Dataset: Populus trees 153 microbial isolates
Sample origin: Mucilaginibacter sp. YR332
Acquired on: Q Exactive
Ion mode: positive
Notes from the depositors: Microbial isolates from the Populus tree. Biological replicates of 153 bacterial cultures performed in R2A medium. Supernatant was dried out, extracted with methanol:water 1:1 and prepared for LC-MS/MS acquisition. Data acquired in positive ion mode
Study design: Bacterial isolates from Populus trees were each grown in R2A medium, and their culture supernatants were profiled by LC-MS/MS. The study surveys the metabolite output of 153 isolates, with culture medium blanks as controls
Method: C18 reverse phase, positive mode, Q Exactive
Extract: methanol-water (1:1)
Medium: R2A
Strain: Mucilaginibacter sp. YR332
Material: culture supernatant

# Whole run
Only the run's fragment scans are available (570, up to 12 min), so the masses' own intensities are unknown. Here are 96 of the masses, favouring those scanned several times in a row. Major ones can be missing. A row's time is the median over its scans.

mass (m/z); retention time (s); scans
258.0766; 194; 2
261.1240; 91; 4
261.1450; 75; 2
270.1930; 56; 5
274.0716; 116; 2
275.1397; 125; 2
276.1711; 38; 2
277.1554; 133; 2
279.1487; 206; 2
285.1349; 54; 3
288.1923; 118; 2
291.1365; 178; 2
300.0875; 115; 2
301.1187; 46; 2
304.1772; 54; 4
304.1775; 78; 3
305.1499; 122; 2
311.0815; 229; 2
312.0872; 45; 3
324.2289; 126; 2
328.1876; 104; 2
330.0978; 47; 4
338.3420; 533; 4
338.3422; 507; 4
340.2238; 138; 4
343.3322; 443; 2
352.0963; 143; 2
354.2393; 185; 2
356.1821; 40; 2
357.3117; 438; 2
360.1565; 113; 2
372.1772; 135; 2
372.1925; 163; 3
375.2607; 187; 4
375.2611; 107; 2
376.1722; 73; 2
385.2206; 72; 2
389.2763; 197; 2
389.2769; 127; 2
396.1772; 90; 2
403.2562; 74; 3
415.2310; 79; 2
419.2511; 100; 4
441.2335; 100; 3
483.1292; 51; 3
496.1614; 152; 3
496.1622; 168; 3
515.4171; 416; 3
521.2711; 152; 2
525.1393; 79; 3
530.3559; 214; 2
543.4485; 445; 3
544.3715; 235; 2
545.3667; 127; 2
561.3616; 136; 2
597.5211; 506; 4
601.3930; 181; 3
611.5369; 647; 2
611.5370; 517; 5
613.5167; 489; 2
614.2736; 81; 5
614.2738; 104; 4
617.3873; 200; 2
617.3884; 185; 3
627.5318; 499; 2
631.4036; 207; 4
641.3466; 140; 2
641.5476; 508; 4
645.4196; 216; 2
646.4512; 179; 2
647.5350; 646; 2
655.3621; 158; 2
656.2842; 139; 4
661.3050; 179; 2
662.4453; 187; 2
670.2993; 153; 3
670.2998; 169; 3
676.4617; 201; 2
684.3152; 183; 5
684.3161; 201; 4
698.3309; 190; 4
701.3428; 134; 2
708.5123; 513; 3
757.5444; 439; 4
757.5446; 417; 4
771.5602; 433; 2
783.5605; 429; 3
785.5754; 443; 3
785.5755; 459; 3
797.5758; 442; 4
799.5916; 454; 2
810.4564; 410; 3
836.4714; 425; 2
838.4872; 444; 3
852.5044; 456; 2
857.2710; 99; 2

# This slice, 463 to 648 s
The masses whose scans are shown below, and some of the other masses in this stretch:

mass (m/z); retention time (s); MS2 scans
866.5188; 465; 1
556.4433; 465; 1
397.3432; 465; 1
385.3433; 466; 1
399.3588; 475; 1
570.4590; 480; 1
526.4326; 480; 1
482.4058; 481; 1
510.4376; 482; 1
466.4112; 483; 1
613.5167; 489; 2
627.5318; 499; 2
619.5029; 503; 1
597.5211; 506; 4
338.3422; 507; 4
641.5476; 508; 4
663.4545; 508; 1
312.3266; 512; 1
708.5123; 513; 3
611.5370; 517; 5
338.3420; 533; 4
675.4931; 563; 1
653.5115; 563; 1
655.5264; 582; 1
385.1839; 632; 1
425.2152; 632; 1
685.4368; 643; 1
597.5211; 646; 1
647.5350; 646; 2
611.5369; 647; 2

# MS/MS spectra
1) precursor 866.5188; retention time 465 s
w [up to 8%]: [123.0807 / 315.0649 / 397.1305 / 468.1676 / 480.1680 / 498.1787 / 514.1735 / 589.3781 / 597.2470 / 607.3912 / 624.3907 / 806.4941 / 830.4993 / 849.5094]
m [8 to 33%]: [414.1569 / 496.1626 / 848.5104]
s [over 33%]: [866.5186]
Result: Precursor loses H2O to 848.5104, 2 H2O to 830.4993. By mass alone: 123.0807 C8H11O+.

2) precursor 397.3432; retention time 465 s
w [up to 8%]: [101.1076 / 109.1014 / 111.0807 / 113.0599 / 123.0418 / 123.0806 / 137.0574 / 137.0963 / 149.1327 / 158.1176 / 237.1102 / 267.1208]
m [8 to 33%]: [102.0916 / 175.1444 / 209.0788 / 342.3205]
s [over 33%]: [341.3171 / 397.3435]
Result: By mass alone: 123.0806 C8H11O+, 113.0599 C6H9O2+, 109.1014 C8H13+, 102.0916 C5H12NO+, 101.1076 C5H13N2+. Candidate ion formulas, none certain: C23H45N2O3+, score 0.30.

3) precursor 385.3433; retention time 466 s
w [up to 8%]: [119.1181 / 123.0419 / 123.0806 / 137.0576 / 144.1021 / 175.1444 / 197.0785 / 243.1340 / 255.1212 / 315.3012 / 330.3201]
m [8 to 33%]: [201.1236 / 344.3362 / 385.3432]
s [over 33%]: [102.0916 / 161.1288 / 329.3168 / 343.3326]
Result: Tentative composition C22H45N2O3+. Confidence 0.59.
Peak formulas, by exact mass: 102.0916 C5H12NO+ | 119.1181 C5H15N2O+ | 144.1021 C7H14NO2+ | 161.1288 C7H17N2O2+ | 175.1444 C8H19N2O2+ | 201.1236 C9H17N2O3+ (loss of C13H28) | 329.3168 C19H41N2O2+ (loss of C3H4O) | 343.3326 C20H43N2O2+ (loss of C2H2O) | 385.3432 C22H45N2O3+ precursor

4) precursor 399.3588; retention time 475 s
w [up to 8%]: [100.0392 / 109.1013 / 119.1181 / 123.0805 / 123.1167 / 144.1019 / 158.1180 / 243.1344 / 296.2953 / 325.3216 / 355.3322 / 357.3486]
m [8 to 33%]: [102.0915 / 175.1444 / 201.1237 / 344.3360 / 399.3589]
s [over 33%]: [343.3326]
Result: Tentative composition C23H47N2O3+. Confidence 0.79.
Peak formulas, by exact mass: 102.0915 C5H12NO+ | 119.1181 C5H15N2O+ | 175.1444 C8H19N2O2+ | 201.1237 C9H17N2O3+ (loss of C14H30) | 343.3326 C20H43N2O2+ (loss of C3H4O) | 399.3589 C23H47N2O3+ precursor

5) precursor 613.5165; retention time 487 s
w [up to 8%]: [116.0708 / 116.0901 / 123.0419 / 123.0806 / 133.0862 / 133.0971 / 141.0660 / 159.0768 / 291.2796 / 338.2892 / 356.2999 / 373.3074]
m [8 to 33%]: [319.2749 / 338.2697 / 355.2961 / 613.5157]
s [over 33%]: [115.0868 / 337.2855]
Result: Likely formula C35H68N2O6 ([M+H]+, ion C35H69N2O6+). Confidence 0.97. Class: Carboxylic acids and derivatives.
Ranked candidates for C35H68N2O6 [M+H]+: 0.13 CC(C)CCCCCCCCCC(O)CC(=O)OC(CCCCCCCCCC(C)C)CC(=O)NC(CCCN)C(=O)O (in silico) | 0.87 not listed
Peak formulas, by exact mass: 115.0868 C5H11N2O+ | 319.2749 C20H35N2O+ | 337.2855 C20H37N2O2+ | 338.2697 C20H36NO3+ | 355.2961 C20H39N2O3+ | 613.5157 C35H69N2O6+ precursor

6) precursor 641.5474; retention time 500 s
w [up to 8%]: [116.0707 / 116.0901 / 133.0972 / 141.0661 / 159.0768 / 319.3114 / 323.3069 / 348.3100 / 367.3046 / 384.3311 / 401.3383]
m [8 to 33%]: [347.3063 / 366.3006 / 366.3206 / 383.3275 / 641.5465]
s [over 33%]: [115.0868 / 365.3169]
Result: Likely formula C37H72N2O6 ([M+H]+, ion C37H73N2O6+). Confidence 0.90.
Ranked candidates for C37H72N2O6 [M+H]+: 0.12 CC(C)CCCCCCCCCCCC(CC(=O)NC(CCCN)C(=O)O)OC(=O)CC(O)CCCCCCCCCC(C)C (in silico) | 0.04 CC(C)CCCCCCCCCCCC(O)CC(=O)NC(CCCN)C(=O)OC(CCCCCCCCCC(C)C)CC(=O)O (in silico) | 0.84 not listed
Peak formulas, by exact mass: 115.0868 C5H11N2O+ | 116.0707 C5H10NO2+ | 347.3063 C22H39N2O+ | 365.3169 C22H41N2O2+ | 366.3006 C22H40NO3+ | 383.3275 C22H43N2O3+ | 641.5465 C37H73N2O6+ precursor

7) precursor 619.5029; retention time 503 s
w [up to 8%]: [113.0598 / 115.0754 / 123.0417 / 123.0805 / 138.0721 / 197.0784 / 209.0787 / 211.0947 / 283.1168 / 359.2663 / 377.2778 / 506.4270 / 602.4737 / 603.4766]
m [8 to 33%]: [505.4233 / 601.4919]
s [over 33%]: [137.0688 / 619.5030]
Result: Likely formula C35H68N2O5 ([M+Na]+, ion C35H68N2NaO5+). Confidence 0.95. Class: Carboxylic acids and derivatives.
Ranked candidates for C35H68N2O5 [M+Na]+: 0.17 CCCCCCCCCCCCCCC(=O)OC(CCCCCCC)CCCCCCC(=O)NC(CCCN)C(=O)O | 0.07 CCCCCCCCCCCCCCCC(=O)OC(CCCCCC)CCCCCCC(=O)NC(CCCN)C(=O)O | 0.76 not listed
Peak formulas, by exact mass: 123.0805 C8H11O+ | 137.0688 C5H10N2NaO+ | 377.2778 C20H38N2NaO3+ | 505.4233 C30H58NaO4+ (loss of C5H10N2O) | 601.4919 C35H66N2NaO4+ (loss of H2O) | 602.4737 C35H65NNaO5+ (loss of NH3) | 619.5030 C35H68N2NaO5+ precursor

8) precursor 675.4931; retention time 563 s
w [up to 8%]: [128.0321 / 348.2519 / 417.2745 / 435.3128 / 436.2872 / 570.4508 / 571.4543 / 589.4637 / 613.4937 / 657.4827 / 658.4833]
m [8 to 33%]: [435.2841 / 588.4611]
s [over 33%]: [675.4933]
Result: [M+Na]+ of C37H68N2O7; a weak lead is CC(C)CCCCCCCC=CCCC(=O)OC(CCCCCCCCCCCC(C)C)CC(=O)NCC(=O)NC(CO)C(=O)O or something close to it. Confidence 0.52. Class: Carboxylic acids and derivatives.
Ranked candidates for C37H68N2O7 [M+Na]+: 0.38 CC(C)CCCCCCCC=CCCC(=O)OC(CCCCCCCCCCCC(C)C)CC(=O)NCC(=O)NC(CO)C(=O)O | 0.13 CCCCCC=CCCCCCCCC(=O)OC(CCCCCCCC)CCCCCCCC(=O)NCC(=O)NC(CO)C(=O)O | 0.03 CCCCCC=CCCCCCCCC(=O)OC(CCCCCCC)CCCCCCCCC(=O)NCC(=O)NC(CO)C(=O)O (in silico) | 0.46 not listed
Peak formulas, by exact mass: 128.0321 C3H7NNaO3+ | 348.2519 C19H35NNaO3+ | 613.4937 C36H66N2NaO4+ (loss of CH2O3) | 657.4827 C37H66N2NaO6+ (loss of H2O) | 675.4933 C37H68N2NaO7+ precursor

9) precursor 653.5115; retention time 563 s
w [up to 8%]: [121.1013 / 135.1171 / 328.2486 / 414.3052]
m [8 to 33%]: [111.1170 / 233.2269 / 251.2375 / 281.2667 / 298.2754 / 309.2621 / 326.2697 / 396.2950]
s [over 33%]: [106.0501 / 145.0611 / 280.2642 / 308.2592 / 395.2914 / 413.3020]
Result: Comes out with scan 8, and the two masses fit one molecule, C37H68N2O7, as [M+Na]+ there and [M+H]+ here. Without that clue: [M+H]+ of C37H68N2O7; a weak lead is CCCCCC=CCCCCCCCC(=O)OC(CCCCCCCC)CCCCCCCC(=O)NCC(=O)NC(CO)C(=O)O or something close to it. Confidence 0.52. Class: Carboxylic acids and derivatives.
Peak formulas, by exact mass: 106.0501 C3H8NO3+ | 111.1170 C8H15+ | 121.1013 C9H13+ | 135.1171 C10H15+ | 145.0611 C5H9N2O3+ | 233.2269 C17H29+ | 251.2375 C17H31O+ | 280.2642 C18H34NO+ | 298.2754 C18H36NO2+ | 308.2592 C19H34NO2+ | 326.2697 C19H36NO3+ | 328.2486 C18H34NO4+ | 395.2914 C22H39N2O4+ | 413.3020 C22H41N2O5+

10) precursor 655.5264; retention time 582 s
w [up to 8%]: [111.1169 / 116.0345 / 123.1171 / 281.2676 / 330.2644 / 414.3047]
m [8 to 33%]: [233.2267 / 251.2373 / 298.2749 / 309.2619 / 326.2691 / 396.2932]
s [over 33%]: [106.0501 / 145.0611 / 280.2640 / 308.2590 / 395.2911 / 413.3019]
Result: Likely formula C37H70N2O7 ([M+H]+, ion C37H71N2O7+). Confidence 0.99.
Ranked candidates for C37H70N2O7 [M+H]+: 0.49 CC(C)CCCCCCCCCCCC(=O)OC(CCCCCCCCCCCC(C)C)CC(=O)NCC(=O)NC(CO)C(=O)O | 0.05 NAGlySer 15:0/17:0, CCCCCCCCCCCCCCC(=O)OC(CCCCCCCC)CCCCCCCC(=O)NCC(=O)NC(CO)C(=O)O | 0.46 not listed
Peak formulas, by exact mass: 106.0501 C3H8NO3+ | 111.1169 C8H15+ | 116.0345 C4H6NO3+ | 123.1171 C9H15+ | 145.0611 C5H9N2O3+ | 233.2267 C17H29+ | 251.2373 C17H31O+ | 280.2640 C18H34NO+ | 298.2749 C18H36NO2+ | 308.2590 C19H34NO2+ | 326.2691 C19H36NO3+ | 330.2644 C18H36NO4+ | 395.2911 C22H39N2O4+ | 413.3019 C22H41N2O5+

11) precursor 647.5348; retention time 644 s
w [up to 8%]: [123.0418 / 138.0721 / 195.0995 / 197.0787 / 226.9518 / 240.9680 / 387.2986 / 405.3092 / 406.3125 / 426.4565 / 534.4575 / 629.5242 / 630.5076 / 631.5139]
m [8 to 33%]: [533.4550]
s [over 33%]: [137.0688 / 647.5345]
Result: Likely formula C37H72N2O5 ([M+Na]+, ion C37H72N2NaO5+). Confidence 0.94. Class: Carboxylic acids and derivatives.
Peak formulas, by exact mass: 137.0688 C5H10N2NaO+ | 405.3092 C22H42N2NaO3+ | 629.5242 C37H70N2NaO4+ (loss of H2O) | 630.5076 C37H69NNaO5+ (loss of NH3) | 647.5345 C37H72N2NaO5+ precursor

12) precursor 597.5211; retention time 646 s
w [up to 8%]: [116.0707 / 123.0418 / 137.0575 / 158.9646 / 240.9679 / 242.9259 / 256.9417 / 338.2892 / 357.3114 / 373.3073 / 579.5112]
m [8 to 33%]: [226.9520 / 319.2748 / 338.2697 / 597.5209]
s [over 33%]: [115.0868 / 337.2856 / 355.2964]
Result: Likely formula C35H68N2O5 ([M+H]+, ion C35H69N2O5+). Confidence 0.98.
Ranked candidates for C35H68N2O5 [M+H]+: 0.07 CCCCCCCCCCCCC(CC(=O)NC(CCCN)C(=O)O)OC(=O)CCCCCCCCCCCC(C)C (in silico) | 0.05 CC(C)CCCCCCCCCCCC(=O)OC(CCCCCCCCCC(C)C)CC(=O)NC(CCCN)C(=O)O (in silico) | 0.88 not listed
Peak formulas, by exact mass: 115.0868 C5H11N2O+ | 116.0707 C5H10NO2+ | 319.2748 C20H35N2O+ | 337.2856 C20H37N2O2+ | 338.2697 C20H36NO3+ | 355.2964 C20H39N2O3+ | 357.3114 C20H41N2O3+ | 597.5209 C35H69N2O5+ precursor

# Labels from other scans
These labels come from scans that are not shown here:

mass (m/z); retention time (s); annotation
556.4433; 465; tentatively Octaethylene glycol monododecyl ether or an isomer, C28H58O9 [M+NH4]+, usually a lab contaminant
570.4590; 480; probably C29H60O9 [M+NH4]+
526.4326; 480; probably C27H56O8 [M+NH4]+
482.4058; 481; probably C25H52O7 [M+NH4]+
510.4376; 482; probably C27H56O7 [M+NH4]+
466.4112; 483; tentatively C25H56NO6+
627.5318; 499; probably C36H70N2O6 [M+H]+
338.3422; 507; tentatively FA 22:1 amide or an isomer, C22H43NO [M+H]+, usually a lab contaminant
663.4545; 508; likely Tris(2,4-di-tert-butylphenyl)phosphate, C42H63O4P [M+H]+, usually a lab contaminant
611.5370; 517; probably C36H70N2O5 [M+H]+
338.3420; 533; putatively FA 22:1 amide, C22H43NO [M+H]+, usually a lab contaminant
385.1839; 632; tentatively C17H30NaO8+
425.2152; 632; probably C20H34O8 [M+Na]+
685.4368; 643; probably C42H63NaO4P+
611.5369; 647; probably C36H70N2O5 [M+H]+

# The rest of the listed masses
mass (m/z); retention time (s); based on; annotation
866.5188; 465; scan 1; unlabelled
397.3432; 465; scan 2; unlabelled
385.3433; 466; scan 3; tentatively C22H45N2O3+
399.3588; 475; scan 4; tentatively C23H47N2O3+
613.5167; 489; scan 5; probably C35H68N2O6 [M+H]+
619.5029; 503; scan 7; probably C35H68N2O5 [M+Na]+
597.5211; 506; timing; probably [M+H]+ of the molecule that gives 619.5029 (C35H68N2O5)
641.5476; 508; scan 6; probably C37H72N2O6 [M+H]+
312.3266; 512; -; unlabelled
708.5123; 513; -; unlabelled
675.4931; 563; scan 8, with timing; tentatively CC(C)CCCCCCCC=CCCC(=O)OC(CCCCCCCCCCCC(C)C)CC(=O)NCC(=O)NC(CO)C(=O)O or an isomer, C37H68N2O7 [M+Na]+, though it may just be [M+Na]+ of the molecule that gives 653.5115 (C37H68N2O7)
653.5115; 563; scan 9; tentatively CCCCCC=CCCCCCCCC(=O)OC(CCCCCCCC)CCCCCCCC(=O)NCC(=O)NC(CO)C(=O)O or an isomer, C37H68N2O7 [M+H]+
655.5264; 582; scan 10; probably C37H70N2O7 [M+H]+
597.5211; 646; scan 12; probably C35H68N2O5 [M+H]+
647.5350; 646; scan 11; probably C37H72N2O5 [M+Na]+

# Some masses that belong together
- At 503 s, 2 masses probably come from one molecule, C35H68N2O5: 619.5029 [M+Na]+ and 597.5211 [M+H]+.